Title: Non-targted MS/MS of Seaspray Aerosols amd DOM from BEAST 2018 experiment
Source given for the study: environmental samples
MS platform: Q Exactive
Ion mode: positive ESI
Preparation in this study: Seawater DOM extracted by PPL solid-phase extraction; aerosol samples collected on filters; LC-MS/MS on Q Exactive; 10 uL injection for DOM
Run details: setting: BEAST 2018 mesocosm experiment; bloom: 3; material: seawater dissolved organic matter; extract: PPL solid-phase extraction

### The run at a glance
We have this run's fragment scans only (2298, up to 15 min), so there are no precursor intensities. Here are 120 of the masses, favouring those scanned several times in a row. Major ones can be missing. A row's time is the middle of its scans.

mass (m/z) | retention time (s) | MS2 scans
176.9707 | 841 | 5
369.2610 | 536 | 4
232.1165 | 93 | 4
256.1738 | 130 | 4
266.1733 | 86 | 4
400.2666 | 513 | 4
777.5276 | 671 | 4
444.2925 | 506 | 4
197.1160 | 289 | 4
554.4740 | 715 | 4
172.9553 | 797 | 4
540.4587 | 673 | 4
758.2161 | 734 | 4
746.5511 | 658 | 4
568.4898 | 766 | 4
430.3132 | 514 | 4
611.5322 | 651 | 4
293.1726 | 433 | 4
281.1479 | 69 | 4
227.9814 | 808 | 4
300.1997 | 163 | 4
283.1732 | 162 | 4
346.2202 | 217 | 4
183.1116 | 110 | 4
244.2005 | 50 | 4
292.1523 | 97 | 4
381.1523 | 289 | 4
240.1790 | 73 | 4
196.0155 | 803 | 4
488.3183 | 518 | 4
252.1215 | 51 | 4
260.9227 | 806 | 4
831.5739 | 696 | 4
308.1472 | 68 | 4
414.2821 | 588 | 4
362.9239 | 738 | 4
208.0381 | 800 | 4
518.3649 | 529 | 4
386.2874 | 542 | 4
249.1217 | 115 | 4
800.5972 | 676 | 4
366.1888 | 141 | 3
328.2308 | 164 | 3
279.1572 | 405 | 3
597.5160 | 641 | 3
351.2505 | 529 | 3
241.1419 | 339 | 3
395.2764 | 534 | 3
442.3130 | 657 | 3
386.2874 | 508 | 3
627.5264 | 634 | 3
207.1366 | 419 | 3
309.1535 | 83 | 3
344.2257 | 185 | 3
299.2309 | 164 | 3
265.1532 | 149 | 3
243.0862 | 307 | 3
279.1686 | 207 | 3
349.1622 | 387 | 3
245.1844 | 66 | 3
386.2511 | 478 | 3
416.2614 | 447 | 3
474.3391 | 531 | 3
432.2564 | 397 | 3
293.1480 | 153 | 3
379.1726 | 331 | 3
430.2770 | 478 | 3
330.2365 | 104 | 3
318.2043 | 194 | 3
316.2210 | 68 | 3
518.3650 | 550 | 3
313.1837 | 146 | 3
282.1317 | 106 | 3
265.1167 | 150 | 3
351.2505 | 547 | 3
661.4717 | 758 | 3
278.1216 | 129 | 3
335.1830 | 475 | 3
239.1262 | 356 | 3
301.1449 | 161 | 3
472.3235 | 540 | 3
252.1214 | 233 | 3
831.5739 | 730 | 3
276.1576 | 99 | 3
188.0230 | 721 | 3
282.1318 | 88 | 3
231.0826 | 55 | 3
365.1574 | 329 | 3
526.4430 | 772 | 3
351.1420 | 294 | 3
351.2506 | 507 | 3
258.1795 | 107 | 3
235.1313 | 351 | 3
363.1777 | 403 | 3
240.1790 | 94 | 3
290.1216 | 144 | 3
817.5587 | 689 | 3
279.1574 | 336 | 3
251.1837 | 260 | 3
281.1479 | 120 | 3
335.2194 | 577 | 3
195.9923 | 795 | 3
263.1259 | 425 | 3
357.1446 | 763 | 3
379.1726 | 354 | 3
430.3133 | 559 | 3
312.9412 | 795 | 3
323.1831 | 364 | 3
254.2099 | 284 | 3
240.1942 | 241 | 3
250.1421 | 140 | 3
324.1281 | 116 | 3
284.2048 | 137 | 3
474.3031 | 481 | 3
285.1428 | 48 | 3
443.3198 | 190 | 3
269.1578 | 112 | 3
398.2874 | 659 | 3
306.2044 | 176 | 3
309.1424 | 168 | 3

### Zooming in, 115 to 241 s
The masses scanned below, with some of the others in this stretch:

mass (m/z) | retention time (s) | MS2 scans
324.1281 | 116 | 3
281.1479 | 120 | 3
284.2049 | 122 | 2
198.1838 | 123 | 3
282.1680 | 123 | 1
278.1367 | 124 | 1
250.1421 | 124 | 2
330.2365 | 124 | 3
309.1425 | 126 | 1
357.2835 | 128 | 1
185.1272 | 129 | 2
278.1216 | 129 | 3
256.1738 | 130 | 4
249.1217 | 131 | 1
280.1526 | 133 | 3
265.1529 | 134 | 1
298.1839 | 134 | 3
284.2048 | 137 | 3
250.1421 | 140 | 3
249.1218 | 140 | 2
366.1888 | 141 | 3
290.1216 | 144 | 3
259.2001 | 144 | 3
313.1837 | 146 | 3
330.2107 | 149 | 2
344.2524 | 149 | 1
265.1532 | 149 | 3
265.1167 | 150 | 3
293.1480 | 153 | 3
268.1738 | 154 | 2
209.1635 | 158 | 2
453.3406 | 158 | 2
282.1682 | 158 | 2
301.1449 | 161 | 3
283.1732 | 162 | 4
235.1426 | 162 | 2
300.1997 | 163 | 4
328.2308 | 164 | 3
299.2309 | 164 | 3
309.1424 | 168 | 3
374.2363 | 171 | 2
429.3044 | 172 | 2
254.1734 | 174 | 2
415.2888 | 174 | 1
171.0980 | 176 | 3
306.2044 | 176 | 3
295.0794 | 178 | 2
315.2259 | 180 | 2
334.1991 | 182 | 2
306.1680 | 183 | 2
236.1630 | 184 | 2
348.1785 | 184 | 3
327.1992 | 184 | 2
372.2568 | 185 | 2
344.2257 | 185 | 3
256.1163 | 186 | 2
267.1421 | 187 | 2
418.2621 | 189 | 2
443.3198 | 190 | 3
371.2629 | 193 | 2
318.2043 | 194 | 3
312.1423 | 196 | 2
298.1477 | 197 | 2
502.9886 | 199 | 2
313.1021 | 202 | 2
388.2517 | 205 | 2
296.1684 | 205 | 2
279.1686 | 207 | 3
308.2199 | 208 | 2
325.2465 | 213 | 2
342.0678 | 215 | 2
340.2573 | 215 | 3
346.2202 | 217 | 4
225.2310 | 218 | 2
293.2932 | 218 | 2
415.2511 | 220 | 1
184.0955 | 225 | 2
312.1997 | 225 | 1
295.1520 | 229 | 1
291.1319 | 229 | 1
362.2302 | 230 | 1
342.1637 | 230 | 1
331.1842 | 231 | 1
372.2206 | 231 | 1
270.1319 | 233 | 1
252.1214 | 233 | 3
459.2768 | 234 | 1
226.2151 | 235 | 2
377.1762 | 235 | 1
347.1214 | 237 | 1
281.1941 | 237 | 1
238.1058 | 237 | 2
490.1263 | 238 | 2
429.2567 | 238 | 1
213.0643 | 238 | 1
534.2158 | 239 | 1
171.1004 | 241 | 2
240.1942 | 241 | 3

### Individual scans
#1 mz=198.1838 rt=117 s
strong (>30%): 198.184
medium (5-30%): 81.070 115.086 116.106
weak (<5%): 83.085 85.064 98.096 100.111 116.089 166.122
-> Likely formula C12H23NO ([M+H]+, ion C12H24NO+).

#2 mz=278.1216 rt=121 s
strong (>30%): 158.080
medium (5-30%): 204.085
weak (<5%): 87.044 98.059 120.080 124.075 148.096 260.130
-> Likely formula C11H19NO7 ([M+H]+, ion C11H20NO7+). Confidence 0.97. Likely class: Carboxylic acids and derivatives.
Annotated peaks:
m/z 204.085 C8H14NO5+ (C3H6O2 lost)
m/z 158.080 C7H12NO3+
m/z 124.075 C7H10NO+
m/z 98.059 C5H8NO+

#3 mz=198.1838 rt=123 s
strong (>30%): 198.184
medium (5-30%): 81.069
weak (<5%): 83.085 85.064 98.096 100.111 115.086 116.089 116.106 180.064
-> Likely formula C12H23NO ([M+H]+, ion C12H24NO+).

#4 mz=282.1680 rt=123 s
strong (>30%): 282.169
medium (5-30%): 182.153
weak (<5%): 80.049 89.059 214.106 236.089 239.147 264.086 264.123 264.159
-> Likely formula C15H23NO4 ([M+H]+, ion C15H24NO4+). Confidence 0.82.
Annotated peaks:
m/z 282.169 precursor
m/z 214.106 C10H16NO4+ (C5H8 lost)
m/z 182.153 C11H20NO+
m/z 80.049 C5H6N+

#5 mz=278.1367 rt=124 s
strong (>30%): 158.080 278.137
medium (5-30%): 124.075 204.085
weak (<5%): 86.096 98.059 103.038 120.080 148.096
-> Tentative composition C15H20NO4+. Confidence 0.85.
Annotated peaks:
m/z 278.137 precursor
m/z 158.080 C7H12NO3+
m/z 124.075 C7H10NO+

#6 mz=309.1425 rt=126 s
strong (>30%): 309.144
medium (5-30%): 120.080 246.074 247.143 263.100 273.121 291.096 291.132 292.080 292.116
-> Ion formula C15H21N2O5+; adduct and structure open. Confidence 0.99.
Annotated peaks:
m/z 309.144 precursor
m/z 292.116 C15H18NO5+ (NH3 lost)
m/z 291.132 C15H19N2O4+ (H2O lost)
m/z 273.121 C15H17N2O3+ (2 H2O lost)
m/z 263.100 C13H15N2O4+ (C2H6O lost)
m/z 247.143 C14H19N2O2+ (CH2O3 lost)
m/z 246.074 C13H12NO4+
m/z 120.080 C8H10N+

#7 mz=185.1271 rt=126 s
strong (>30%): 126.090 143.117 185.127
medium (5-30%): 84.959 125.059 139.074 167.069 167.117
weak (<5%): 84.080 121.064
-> Ion formula C9H17N2O2+; adduct and structure open. Confidence 1.00.
Annotated peaks:
m/z 185.127 precursor
m/z 167.117 C9H15N2O+ (H2O lost)
m/z 143.117 C7H15N2O+ (C2H2O lost)
m/z 139.074 C8H11O2+ (CH6N2 lost)
m/z 126.090 C7H12NO+ (C2H5NO lost)
m/z 125.059 C7H9O2+ (C2H8N2 lost)
m/z 121.064 C8H9O+
m/z 84.080 C5H10N+

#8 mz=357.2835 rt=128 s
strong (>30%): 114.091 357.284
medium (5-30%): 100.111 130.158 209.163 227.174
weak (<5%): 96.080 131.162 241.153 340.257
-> Likely formula C18H36N4O3 ([M+H]+, ion C18H37N4O3+). Confidence 0.95.
Annotated peaks:
m/z 357.284 precursor
m/z 340.257 C18H34N3O3+ (NH3 lost)
m/z 241.153 C12H21N2O3+
m/z 227.174 C12H23N2O2+
m/z 209.163 C12H21N2O+
m/z 130.158 C8H20N+
m/z 114.091 C6H12NO+
m/z 100.111 C6H14N+
m/z 96.080 C6H10N+

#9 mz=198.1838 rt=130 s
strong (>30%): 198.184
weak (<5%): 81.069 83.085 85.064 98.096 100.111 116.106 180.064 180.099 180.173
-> Likely formula C12H23NO ([M+H]+, ion C12H24NO+). Confidence 0.94.
Annotated peaks:
m/z 198.184 precursor
m/z 180.173 C12H22N+ (H2O lost)
m/z 116.106 C6H14NO+ (C6H10 lost)
m/z 100.111 C6H14N+ (C6H10O lost)
m/z 98.096 C6H12N+
m/z 85.064 C5H9O+
m/z 83.085 C6H11+
m/z 81.069 C6H9+

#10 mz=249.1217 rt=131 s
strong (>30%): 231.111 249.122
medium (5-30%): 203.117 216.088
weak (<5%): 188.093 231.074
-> Likely formula C13H16N2O3 ([M+H]+, ion C13H17N2O3+). Confidence 0.90.
Possible structures for C13H16N2O3 [M+H]+ (probability):
Cc1c(N)c(O)c2c(C)c3n(c2c1O)CCC3O (0.05)
Cc1c(CO)c2c(n1C)C(=O)C=C(N(C)C)C2=O (0.05)
CC1=C(N2CC2)C(=O)C(CCO)=C(N2CC2)C1=O (0.03)
not listed (0.87)
Annotated peaks:
m/z 249.122 precursor
m/z 231.111 C13H15N2O2+ (H2O lost)
m/z 203.117 C12H15N2O+ (CH2O2 lost)

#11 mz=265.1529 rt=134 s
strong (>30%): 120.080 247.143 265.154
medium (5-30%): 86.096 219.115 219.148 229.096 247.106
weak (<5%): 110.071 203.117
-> Likely formula C14H20N2O3 ([M+H]+, ion C14H21N2O3+). Confidence 0.96. Likely class: Carboxylic acids and derivatives.
Annotated peaks:
m/z 265.154 precursor
m/z 247.143 C14H19N2O2+ (H2O lost)
m/z 219.148 C13H19N2O+ (CH2O2 lost)
m/z 203.117 C12H15N2O+ (C2H6O2 lost)
m/z 120.080 C8H10N+
m/z 86.096 C5H12N+

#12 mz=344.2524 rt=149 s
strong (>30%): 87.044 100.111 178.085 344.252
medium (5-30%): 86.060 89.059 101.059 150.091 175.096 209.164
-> Likely formula C17H33N3O4 ([M+H]+, ion C17H34N3O4+). Confidence 0.83.
Annotated peaks:
m/z 344.252 precursor
m/z 209.164 C12H21N2O+
m/z 178.085 C10H12NO2+
m/z 175.096 C8H15O4+
m/z 150.091 C9H12NO+
m/z 101.059 C5H9O2+
m/z 100.111 C6H14N+
m/z 87.044 C4H7O2+
m/z 86.060 C4H8NO+

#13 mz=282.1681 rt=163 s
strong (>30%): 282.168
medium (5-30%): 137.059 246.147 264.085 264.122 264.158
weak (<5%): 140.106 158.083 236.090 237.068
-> Likely formula C15H23NO4 ([M+H]+, ion C15H24NO4+). Confidence 0.86.
Annotated peaks:
m/z 282.168 precursor
m/z 264.158 C15H22NO3+ (H2O lost)
m/z 246.147 C15H20NO2+ (2 H2O lost)
m/z 140.106 C8H14NO+
m/z 137.059 C8H9O2+

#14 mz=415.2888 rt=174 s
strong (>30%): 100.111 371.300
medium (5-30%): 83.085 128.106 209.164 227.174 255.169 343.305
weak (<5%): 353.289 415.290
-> Likely formula C20H38N4O5 ([M+H]+, ion C20H39N4O5+). Confidence 0.76.
Annotated peaks:
m/z 415.290 precursor
m/z 371.300 C19H39N4O3+ (CO2 lost)
m/z 343.305 C18H39N4O2+ (C2O3 lost)
m/z 255.169 C13H23N2O3+
m/z 227.174 C12H23N2O2+
m/z 209.164 C12H21N2O+
m/z 128.106 C7H14NO+
m/z 100.111 C6H14N+
m/z 83.085 C6H11+

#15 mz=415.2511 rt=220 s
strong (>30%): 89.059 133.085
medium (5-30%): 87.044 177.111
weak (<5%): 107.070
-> Formula C18H38O10, ion [M+H]+. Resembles Nonaethylene glycol (OCCOCCOCCOCCOCCOCCOCCOCCOCCO) but not peak for peak; possibly an isomer. (Organic oxygen compounds / Organooxygen compounds).
Annotated peaks:
m/z 177.111 C8H17O4+
m/z 133.085 C6H13O3+
m/z 107.070 C4H11O3+
m/z 89.059 C4H9O2+
m/z 87.044 C4H7O2+

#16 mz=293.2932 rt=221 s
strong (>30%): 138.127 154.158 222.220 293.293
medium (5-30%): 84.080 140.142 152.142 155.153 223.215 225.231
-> Ion formula C19H37N2+; adduct and structure open. Confidence 1.00.
Annotated peaks:
m/z 293.293 precursor
m/z 225.231 C14H29N2+ (C5H8 lost)
m/z 223.215 C14H27N2+ (C5H10 lost)
m/z 222.220 C15H28N+ (C4H9N lost)
m/z 155.153 C9H19N2+
m/z 154.158 C10H20N+
m/z 152.142 C10H18N+
m/z 140.142 C9H18N+
m/z 138.127 C9H16N+
m/z 84.080 C5H10N+

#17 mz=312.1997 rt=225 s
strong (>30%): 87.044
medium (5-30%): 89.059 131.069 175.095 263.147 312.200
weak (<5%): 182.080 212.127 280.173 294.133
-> Likely formula C13H26O7 ([M+NH4]+, ion C13H30NO7+). Confidence 0.97.
Possible structures for C13H26O7 [M+NH4]+ (probability):
COCCOCCOCCOCCOCCOC(C)=O (0.18)
2-methoxy-1,4,7,10,13,16-hexaoxacyclooctadecane, COC1COCCOCCOCCOCCOCCO1 (0.07)
COCCOCCOCCOCCOCCOCC=O (0.03)
not listed (0.72)
Annotated peaks:
m/z 312.200 precursor
m/z 280.173 C12H26NO6+ (CH4O lost)
m/z 263.147 C12H23O6+
m/z 212.127 C11H18NO3+
m/z 131.069 C6H11O3+
m/z 89.059 C4H9O2+
m/z 87.044 C4H7O2+

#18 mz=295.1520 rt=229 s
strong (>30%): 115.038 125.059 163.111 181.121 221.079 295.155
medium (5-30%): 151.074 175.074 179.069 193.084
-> Likely formula C16H22O5 ([M+H]+, ion C16H23O5+). Confidence 0.94.
Annotated peaks:
m/z 295.155 precursor
m/z 221.079 C12H13O4+ (C4H10O lost)
m/z 193.084 C11H13O3+
m/z 181.121 C11H17O2+
m/z 179.069 C10H11O3+
m/z 175.074 C11H11O2+
m/z 163.111 C11H15O+
m/z 151.074 C9H11O2+
m/z 125.059 C7H9O2+
m/z 115.038 C5H7O3+

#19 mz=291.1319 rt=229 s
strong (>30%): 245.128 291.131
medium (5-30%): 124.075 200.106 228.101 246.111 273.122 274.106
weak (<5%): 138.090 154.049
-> Ion formula C15H19N2O4+; adduct and structure open. Confidence 1.00.
Annotated peaks:
m/z 291.131 precursor
m/z 274.106 C15H16NO4+ (NH3 lost)
m/z 273.122 C15H17N2O3+ (H2O lost)
m/z 246.111 C14H16NO3+ (CH3NO lost)
m/z 245.128 C14H17N2O2+ (CH2O2 lost)
m/z 228.101 C14H14NO2+ (CH5NO2 lost)
m/z 200.106 C13H14NO+ (C2H5NO3 lost)
m/z 154.049 C7H8NO3+
m/z 138.090 C8H12NO+
m/z 124.075 C7H10NO+

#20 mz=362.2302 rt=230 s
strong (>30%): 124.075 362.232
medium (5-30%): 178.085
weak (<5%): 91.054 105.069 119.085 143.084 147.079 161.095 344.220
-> Ion formula C21H32NO4+; adduct and structure open. Confidence 0.99.
Annotated peaks:
m/z 362.232 precursor
m/z 344.220 C21H30NO3+ (H2O lost)
m/z 178.085 C10H12NO2+
m/z 161.095 C11H13O+
m/z 147.079 C10H11O+
m/z 143.084 C11H11+
m/z 124.075 C7H10NO+
m/z 119.085 C9H11+
m/z 105.069 C8H9+
m/z 91.054 C7H7+

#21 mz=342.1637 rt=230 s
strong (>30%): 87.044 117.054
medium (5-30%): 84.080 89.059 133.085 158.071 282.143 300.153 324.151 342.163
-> Ion C15H24N3O6+; neutral C15H23N3O6, RDBE 6; structure open.
Annotated peaks:
m/z 342.163 precursor
m/z 300.153 C13H22N3O5+ (C2H2O lost)
m/z 282.143 C13H20N3O4+ (C2H4O2 lost)
m/z 158.071 C11H10O+•
m/z 133.085 C6H13O3+
m/z 117.054 C5H9O3+
m/z 89.059 C4H9O2+
m/z 87.044 C4H7O2+
m/z 84.080 C5H10N+

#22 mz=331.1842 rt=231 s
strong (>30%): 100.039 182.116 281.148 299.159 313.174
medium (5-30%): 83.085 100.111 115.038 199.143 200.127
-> Likely formula C15H26N2O6 ([M+H]+, ion C15H27N2O6+). Confidence 0.99.
Annotated peaks:
m/z 313.174 C15H25N2O5+ (H2O lost)
m/z 299.159 C14H23N2O5+ (CH4O lost)
m/z 281.148 C14H21N2O4+
m/z 200.127 C10H18NO3+
m/z 199.143 C10H19N2O2+
m/z 182.116 C10H16NO2+
m/z 115.038 C5H7O3+
m/z 100.111 C6H14N+
m/z 100.039 C4H6NO2+
m/z 83.085 C6H11+

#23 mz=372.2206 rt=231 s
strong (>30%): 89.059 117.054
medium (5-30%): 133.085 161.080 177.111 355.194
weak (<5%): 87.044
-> Likely COC(=O)COCCOCCOCCOCCOCCOCCO (C15H30O9, [M+NH4]+). Confidence 0.73. Likely class: Carboxylic acids and derivatives.
Possible structures for C15H30O9 [M+NH4]+ (probability):
COC(=O)COCCOCCOCCOCCOCCOCCO (0.73)
O=C(O)CCOCCOCCOCCOCCOCCOCCO (0.05)
not listed (0.22)
Annotated peaks:
m/z 355.194 C15H31O9+ (NH3 lost)
m/z 177.111 C8H17O4+ (*CCOCCOCCOCCO)
m/z 161.080 C7H13O4+
m/z 133.085 C6H13O3+ (*CCOCCOCCO)
m/z 117.054 C5H9O3+
m/z 89.059 C4H9O2+ (*CCOCCO)

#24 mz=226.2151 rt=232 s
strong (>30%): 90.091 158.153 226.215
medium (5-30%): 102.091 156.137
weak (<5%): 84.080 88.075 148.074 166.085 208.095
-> Ion formula C14H28NO+; adduct and structure open. Confidence 0.99.
Annotated peaks:
m/z 226.215 precursor
m/z 158.153 C9H20NO+ (C5H8 lost)
m/z 156.137 C9H18NO+ (C5H10 lost)
m/z 102.091 C5H12NO+
m/z 90.091 C4H12NO+
m/z 84.080 C5H10N+

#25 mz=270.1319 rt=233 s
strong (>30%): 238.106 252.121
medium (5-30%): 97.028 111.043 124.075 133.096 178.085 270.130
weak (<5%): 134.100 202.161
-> Likely formula C13H19NO5 ([M+H]+, ion C13H20NO5+). Confidence 0.86.
Annotated peaks:
m/z 270.130 precursor
m/z 252.121 C13H18NO4+ (H2O lost)
m/z 238.106 C12H16NO4+ (CH4O lost)
m/z 178.085 C10H12NO2+ (C3H8O3 lost)
m/z 124.075 C7H10NO+
m/z 111.043 C6H7O2+
m/z 97.028 C5H5O2+

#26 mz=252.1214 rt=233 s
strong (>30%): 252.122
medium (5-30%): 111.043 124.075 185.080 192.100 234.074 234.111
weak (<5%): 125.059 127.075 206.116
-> Comes out with scan 25, and together they fit one molecule, C13H19NO5, as [M+H]+ there and [M+H-H2O]+ here. That would make the ion C13H18NO4+.
Annotated peaks:
m/z 252.122 precursor
m/z 234.111 C13H16NO3+ (H2O lost)
m/z 206.116 C12H16NO2+ (CH2O2 lost)
m/z 192.100 C11H14NO2+ (C2H4O2 lost)
m/z 185.080 C9H13O4+ (C4H5N lost)
m/z 127.075 C7H11O2+
m/z 125.059 C7H9O2+
m/z 124.075 C7H10NO+
m/z 111.043 C6H7O2+

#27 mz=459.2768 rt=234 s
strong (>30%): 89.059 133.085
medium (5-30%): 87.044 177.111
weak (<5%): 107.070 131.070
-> [M+H]+ of C20H42O11: decaethylene glycol, OCCOCCOCCOCCOCCOCCOCCOCCOCCOCCO. Confidence 0.92. Likely class: Organooxygen compounds.
Possible structures for C20H42O11 [M+H]+ (probability):
decaethylene glycol, OCCOCCOCCOCCOCCOCCOCCOCCOCCOCCO (0.92)
not listed (0.08)
Annotated peaks:
m/z 177.111 C8H17O4+ (*CCOCCOCCOCCO)
m/z 133.085 C6H13O3+ (*CCOCCOCCO)
m/z 89.059 C4H9O2+ (*CCOCCO)
m/z 87.044 C4H7O2+

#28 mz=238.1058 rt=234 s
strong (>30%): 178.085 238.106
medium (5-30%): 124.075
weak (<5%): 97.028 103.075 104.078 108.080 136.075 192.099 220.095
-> Ion formula C12H16NO4+; adduct and structure open. Confidence 1.00.
Annotated peaks:
m/z 238.106 precursor
m/z 220.095 C12H14NO3+ (H2O lost)
m/z 178.085 C10H12NO2+ (C2H4O2 lost)
m/z 124.075 C7H10NO+
m/z 97.028 C5H5O2+

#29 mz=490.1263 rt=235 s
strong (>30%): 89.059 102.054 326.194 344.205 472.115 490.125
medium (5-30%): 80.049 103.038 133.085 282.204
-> Precursor loses H2O to 472.115. Small ions: 133.085 C6H13O3+, 103.038 C4H7O3+, 102.054 C4H8NO2+, 89.059 C4H9O2+, 80.049 C5H6N+. Possible markers: 133.085 (polyethylene glycol unit), 89.059 (polyethylene glycol unit).

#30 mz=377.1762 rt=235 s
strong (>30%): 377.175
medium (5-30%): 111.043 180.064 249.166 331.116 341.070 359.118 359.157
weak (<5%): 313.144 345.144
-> Appears at about the same time as scan 23, and the two masses fit one molecule, C15H30O9, as [M+NH4]+ there and [M+Na]+ here. That would make the ion C15H30NaO9+.

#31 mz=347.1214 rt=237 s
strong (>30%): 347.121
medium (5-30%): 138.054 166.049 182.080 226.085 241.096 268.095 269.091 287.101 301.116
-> Likely formula C17H18N2O6 ([M+H]+, ion C17H19N2O6+). Confidence 0.81.
Annotated peaks:
m/z 347.121 precursor
m/z 301.116 C16H17N2O4+ (CH2O2 lost)
m/z 287.101 C15H15N2O4+ (C2H4O2 lost)
m/z 269.091 C15H13N2O3+ (C2H6O3 lost)
m/z 268.095 C16H14NO3+ (CH5NO3 lost)
m/z 241.096 C14H13N2O2+
m/z 226.085 C14H12NO2+
m/z 182.080 C9H12NO3+
m/z 166.049 C8H8NO3+
m/z 138.054 C7H8NO2+

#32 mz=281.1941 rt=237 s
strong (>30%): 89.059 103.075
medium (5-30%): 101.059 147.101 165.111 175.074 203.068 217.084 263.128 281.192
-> Likely formula C13H28O6 ([M+H]+, ion C13H29O6+). Confidence 0.98. Likely class: Organooxygen compounds.
Annotated peaks:
m/z 281.192 precursor
m/z 165.111 C7H17O4+
m/z 147.101 C7H15O3+
m/z 103.075 C5H11O2+
m/z 101.059 C5H9O2+
m/z 89.059 C4H9O2+

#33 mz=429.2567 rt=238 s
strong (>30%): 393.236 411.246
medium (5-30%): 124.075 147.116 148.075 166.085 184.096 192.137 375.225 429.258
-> Likely formula C21H36N2O7 ([M+H]+, ion C21H37N2O7+). Confidence 0.98.
Annotated peaks:
m/z 429.258 precursor
m/z 411.246 C21H35N2O6+ (H2O lost)
m/z 393.236 C21H33N2O5+ (2 H2O lost)
m/z 375.225 C21H31N2O4+ (3 H2O lost)
m/z 192.137 C12H18NO+
m/z 184.096 C9H14NO3+
m/z 166.085 C9H12NO2+
m/z 148.075 C9H10NO+
m/z 147.116 C11H15+
m/z 124.075 C7H10NO+

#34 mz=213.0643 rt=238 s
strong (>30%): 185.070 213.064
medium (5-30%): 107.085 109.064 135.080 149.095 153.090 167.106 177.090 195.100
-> Likely formula C12H8N2O2 ([M+H]+, ion C12H9N2O2+).

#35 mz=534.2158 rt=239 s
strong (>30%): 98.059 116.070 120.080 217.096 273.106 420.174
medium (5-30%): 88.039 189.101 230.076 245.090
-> Likely formula C24H31N5O9 ([M+H]+, ion C24H32N5O9+). Confidence 0.99.
Annotated peaks:
m/z 420.174 C20H26N3O7+
m/z 273.106 C11H17N2O6+
m/z 245.090 C13H13N2O3+
m/z 230.076 C8H12N3O5+
m/z 217.096 C12H13N2O2+
m/z 189.101 C11H13N2O+
m/z 120.080 C8H10N+
m/z 116.070 C5H10NO2+
m/z 98.059 C5H8NO+
m/z 88.039 C3H6NO2+

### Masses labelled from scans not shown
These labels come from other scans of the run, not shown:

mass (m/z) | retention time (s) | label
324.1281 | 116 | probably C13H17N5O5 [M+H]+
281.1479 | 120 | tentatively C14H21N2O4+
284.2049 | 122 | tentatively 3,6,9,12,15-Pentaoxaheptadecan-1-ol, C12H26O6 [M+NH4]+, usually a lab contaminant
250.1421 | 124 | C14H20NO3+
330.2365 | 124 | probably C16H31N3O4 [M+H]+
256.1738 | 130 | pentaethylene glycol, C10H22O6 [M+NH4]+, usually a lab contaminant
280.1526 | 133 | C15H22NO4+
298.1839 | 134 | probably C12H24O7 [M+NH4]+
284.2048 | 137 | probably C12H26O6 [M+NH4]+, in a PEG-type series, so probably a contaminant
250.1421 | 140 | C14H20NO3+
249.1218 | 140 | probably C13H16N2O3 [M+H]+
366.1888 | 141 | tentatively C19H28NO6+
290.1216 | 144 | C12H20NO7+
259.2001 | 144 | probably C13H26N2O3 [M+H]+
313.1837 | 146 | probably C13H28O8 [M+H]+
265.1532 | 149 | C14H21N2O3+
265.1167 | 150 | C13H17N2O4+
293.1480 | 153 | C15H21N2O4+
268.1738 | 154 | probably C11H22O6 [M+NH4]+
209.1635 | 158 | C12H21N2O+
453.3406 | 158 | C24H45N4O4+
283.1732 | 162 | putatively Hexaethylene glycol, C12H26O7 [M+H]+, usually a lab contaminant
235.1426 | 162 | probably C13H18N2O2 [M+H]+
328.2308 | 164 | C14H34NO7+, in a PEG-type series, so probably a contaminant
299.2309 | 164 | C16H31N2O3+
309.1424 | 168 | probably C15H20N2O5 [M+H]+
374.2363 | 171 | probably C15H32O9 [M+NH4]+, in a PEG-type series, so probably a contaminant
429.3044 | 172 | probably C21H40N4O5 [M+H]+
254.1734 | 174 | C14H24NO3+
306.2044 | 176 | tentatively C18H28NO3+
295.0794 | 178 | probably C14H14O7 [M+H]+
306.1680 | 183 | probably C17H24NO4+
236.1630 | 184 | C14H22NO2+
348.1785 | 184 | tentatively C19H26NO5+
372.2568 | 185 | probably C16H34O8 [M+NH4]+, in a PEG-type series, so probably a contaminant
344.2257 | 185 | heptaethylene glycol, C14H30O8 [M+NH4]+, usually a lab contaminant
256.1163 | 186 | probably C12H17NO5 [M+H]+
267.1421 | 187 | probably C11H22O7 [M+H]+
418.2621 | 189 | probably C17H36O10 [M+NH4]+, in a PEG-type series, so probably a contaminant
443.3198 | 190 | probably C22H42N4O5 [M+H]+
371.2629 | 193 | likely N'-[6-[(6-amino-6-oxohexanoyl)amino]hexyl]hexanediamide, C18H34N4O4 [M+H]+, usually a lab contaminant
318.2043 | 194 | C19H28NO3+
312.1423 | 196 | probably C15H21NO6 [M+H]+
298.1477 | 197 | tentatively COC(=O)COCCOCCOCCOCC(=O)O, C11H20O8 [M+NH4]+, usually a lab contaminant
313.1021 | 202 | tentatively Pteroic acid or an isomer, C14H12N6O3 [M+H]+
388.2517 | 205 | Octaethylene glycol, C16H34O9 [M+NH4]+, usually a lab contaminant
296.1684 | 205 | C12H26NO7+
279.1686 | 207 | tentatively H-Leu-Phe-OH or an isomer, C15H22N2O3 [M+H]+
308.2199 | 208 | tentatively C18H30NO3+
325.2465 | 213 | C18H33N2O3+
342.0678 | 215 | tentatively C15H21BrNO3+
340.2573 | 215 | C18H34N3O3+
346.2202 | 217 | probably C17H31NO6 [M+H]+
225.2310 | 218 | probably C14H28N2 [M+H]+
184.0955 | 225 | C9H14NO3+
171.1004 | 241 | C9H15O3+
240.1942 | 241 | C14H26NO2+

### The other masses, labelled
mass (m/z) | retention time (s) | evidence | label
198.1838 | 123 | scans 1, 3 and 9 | probably C12H23NO [M+H]+
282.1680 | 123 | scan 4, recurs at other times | probably C15H23NO4 [M+H]+ (perhaps background, or a peak's tail)
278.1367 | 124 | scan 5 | tentatively C15H20NO4+
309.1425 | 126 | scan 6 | C15H21N2O5+
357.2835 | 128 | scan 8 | probably C18H36N4O3 [M+H]+
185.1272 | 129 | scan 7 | C9H17N2O2+
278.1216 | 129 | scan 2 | probably C11H19NO7 [M+H]+
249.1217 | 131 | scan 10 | probably C13H16N2O3 [M+H]+
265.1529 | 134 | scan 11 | probably C14H20N2O3 [M+H]+
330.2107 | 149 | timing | probably [M+NH4]+ of the molecule that gives 313.1837 (C13H28O8)
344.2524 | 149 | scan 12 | probably C17H33N3O4 [M+H]+
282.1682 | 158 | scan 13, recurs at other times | probably C15H23NO4 [M+H]+ (perhaps background, or a peak's tail)
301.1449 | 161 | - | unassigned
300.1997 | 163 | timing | probably [M+NH4]+ of the molecule that gives 283.1732 (putatively Hexaethylene glycol), usually a lab contaminant
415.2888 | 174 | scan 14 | probably C20H38N4O5 [M+H]+
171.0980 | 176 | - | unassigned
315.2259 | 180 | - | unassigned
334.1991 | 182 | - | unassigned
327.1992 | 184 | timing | probably [M+H]+ of the molecule that gives 344.2257 (heptaethylene glycol), usually a lab contaminant
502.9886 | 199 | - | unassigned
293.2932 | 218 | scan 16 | C19H37N2+
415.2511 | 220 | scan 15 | tentatively Nonaethylene glycol or an isomer, C18H38O10 [M+H]+, usually a lab contaminant
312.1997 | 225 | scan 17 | probably C13H26O7 [M+NH4]+
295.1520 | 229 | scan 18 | probably C16H22O5 [M+H]+
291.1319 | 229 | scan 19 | C15H19N2O4+
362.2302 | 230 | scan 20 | C21H32NO4+
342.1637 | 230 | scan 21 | C15H24N3O6+
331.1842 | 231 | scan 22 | probably C15H26N2O6 [M+H]+
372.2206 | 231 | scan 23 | likely COC(=O)COCCOCCOCCOCCOCCOCCO, C15H30O9 [M+NH4]+, usually a lab contaminant
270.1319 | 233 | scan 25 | probably C13H19NO5 [M+H]+
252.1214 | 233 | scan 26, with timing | probably [M+H-H2O]+ of the molecule that gives 270.1319 (C13H19NO5)
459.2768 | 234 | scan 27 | decaethylene glycol, C20H42O11 [M+H]+, usually a lab contaminant
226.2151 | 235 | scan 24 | C14H28NO+
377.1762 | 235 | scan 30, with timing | probably [M+Na]+ of the molecule that gives 372.2206 (likely COC(=O)COCCOCCOCCOCCOCCOCCO), usually a lab contaminant
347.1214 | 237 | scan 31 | probably C17H18N2O6 [M+H]+
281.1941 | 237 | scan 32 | probably C13H28O6 [M+H]+
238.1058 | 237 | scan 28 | C12H16NO4+
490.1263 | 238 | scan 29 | unassigned
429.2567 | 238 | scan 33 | probably C21H36N2O7 [M+H]+
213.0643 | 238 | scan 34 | probably C12H8N2O2 [M+H]+
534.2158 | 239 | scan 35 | probably C24H31N5O9 [M+H]+

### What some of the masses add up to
- At 146 s, 2 masses probably come from one molecule, C13H28O8: 313.1837 [M+H]+ and 330.2107 [M+NH4]+.
- At 162 s, 2 masses probably come from one molecule, putatively Hexaethylene glycol (C12H26O7), usually a lab contaminant: 283.1732 [M+H]+ and 300.1997 [M+NH4]+.
- At 185 s, 2 masses probably come from one molecule, heptaethylene glycol (C14H30O8), usually a lab contaminant: 344.2257 [M+NH4]+ and 327.1992 [M+H]+.
- At 231 s, 2 masses probably come from one molecule, likely COC(=O)COCCOCCOCCOCCOCCOCCO (C15H30O9), usually a lab contaminant: 372.2206 [M+NH4]+ and 377.1762 [M+Na]+.
- At 233 s, 2 masses probably come from one molecule, C13H19NO5: 270.1319 [M+H]+ and 252.1214 [M+H-H2O]+.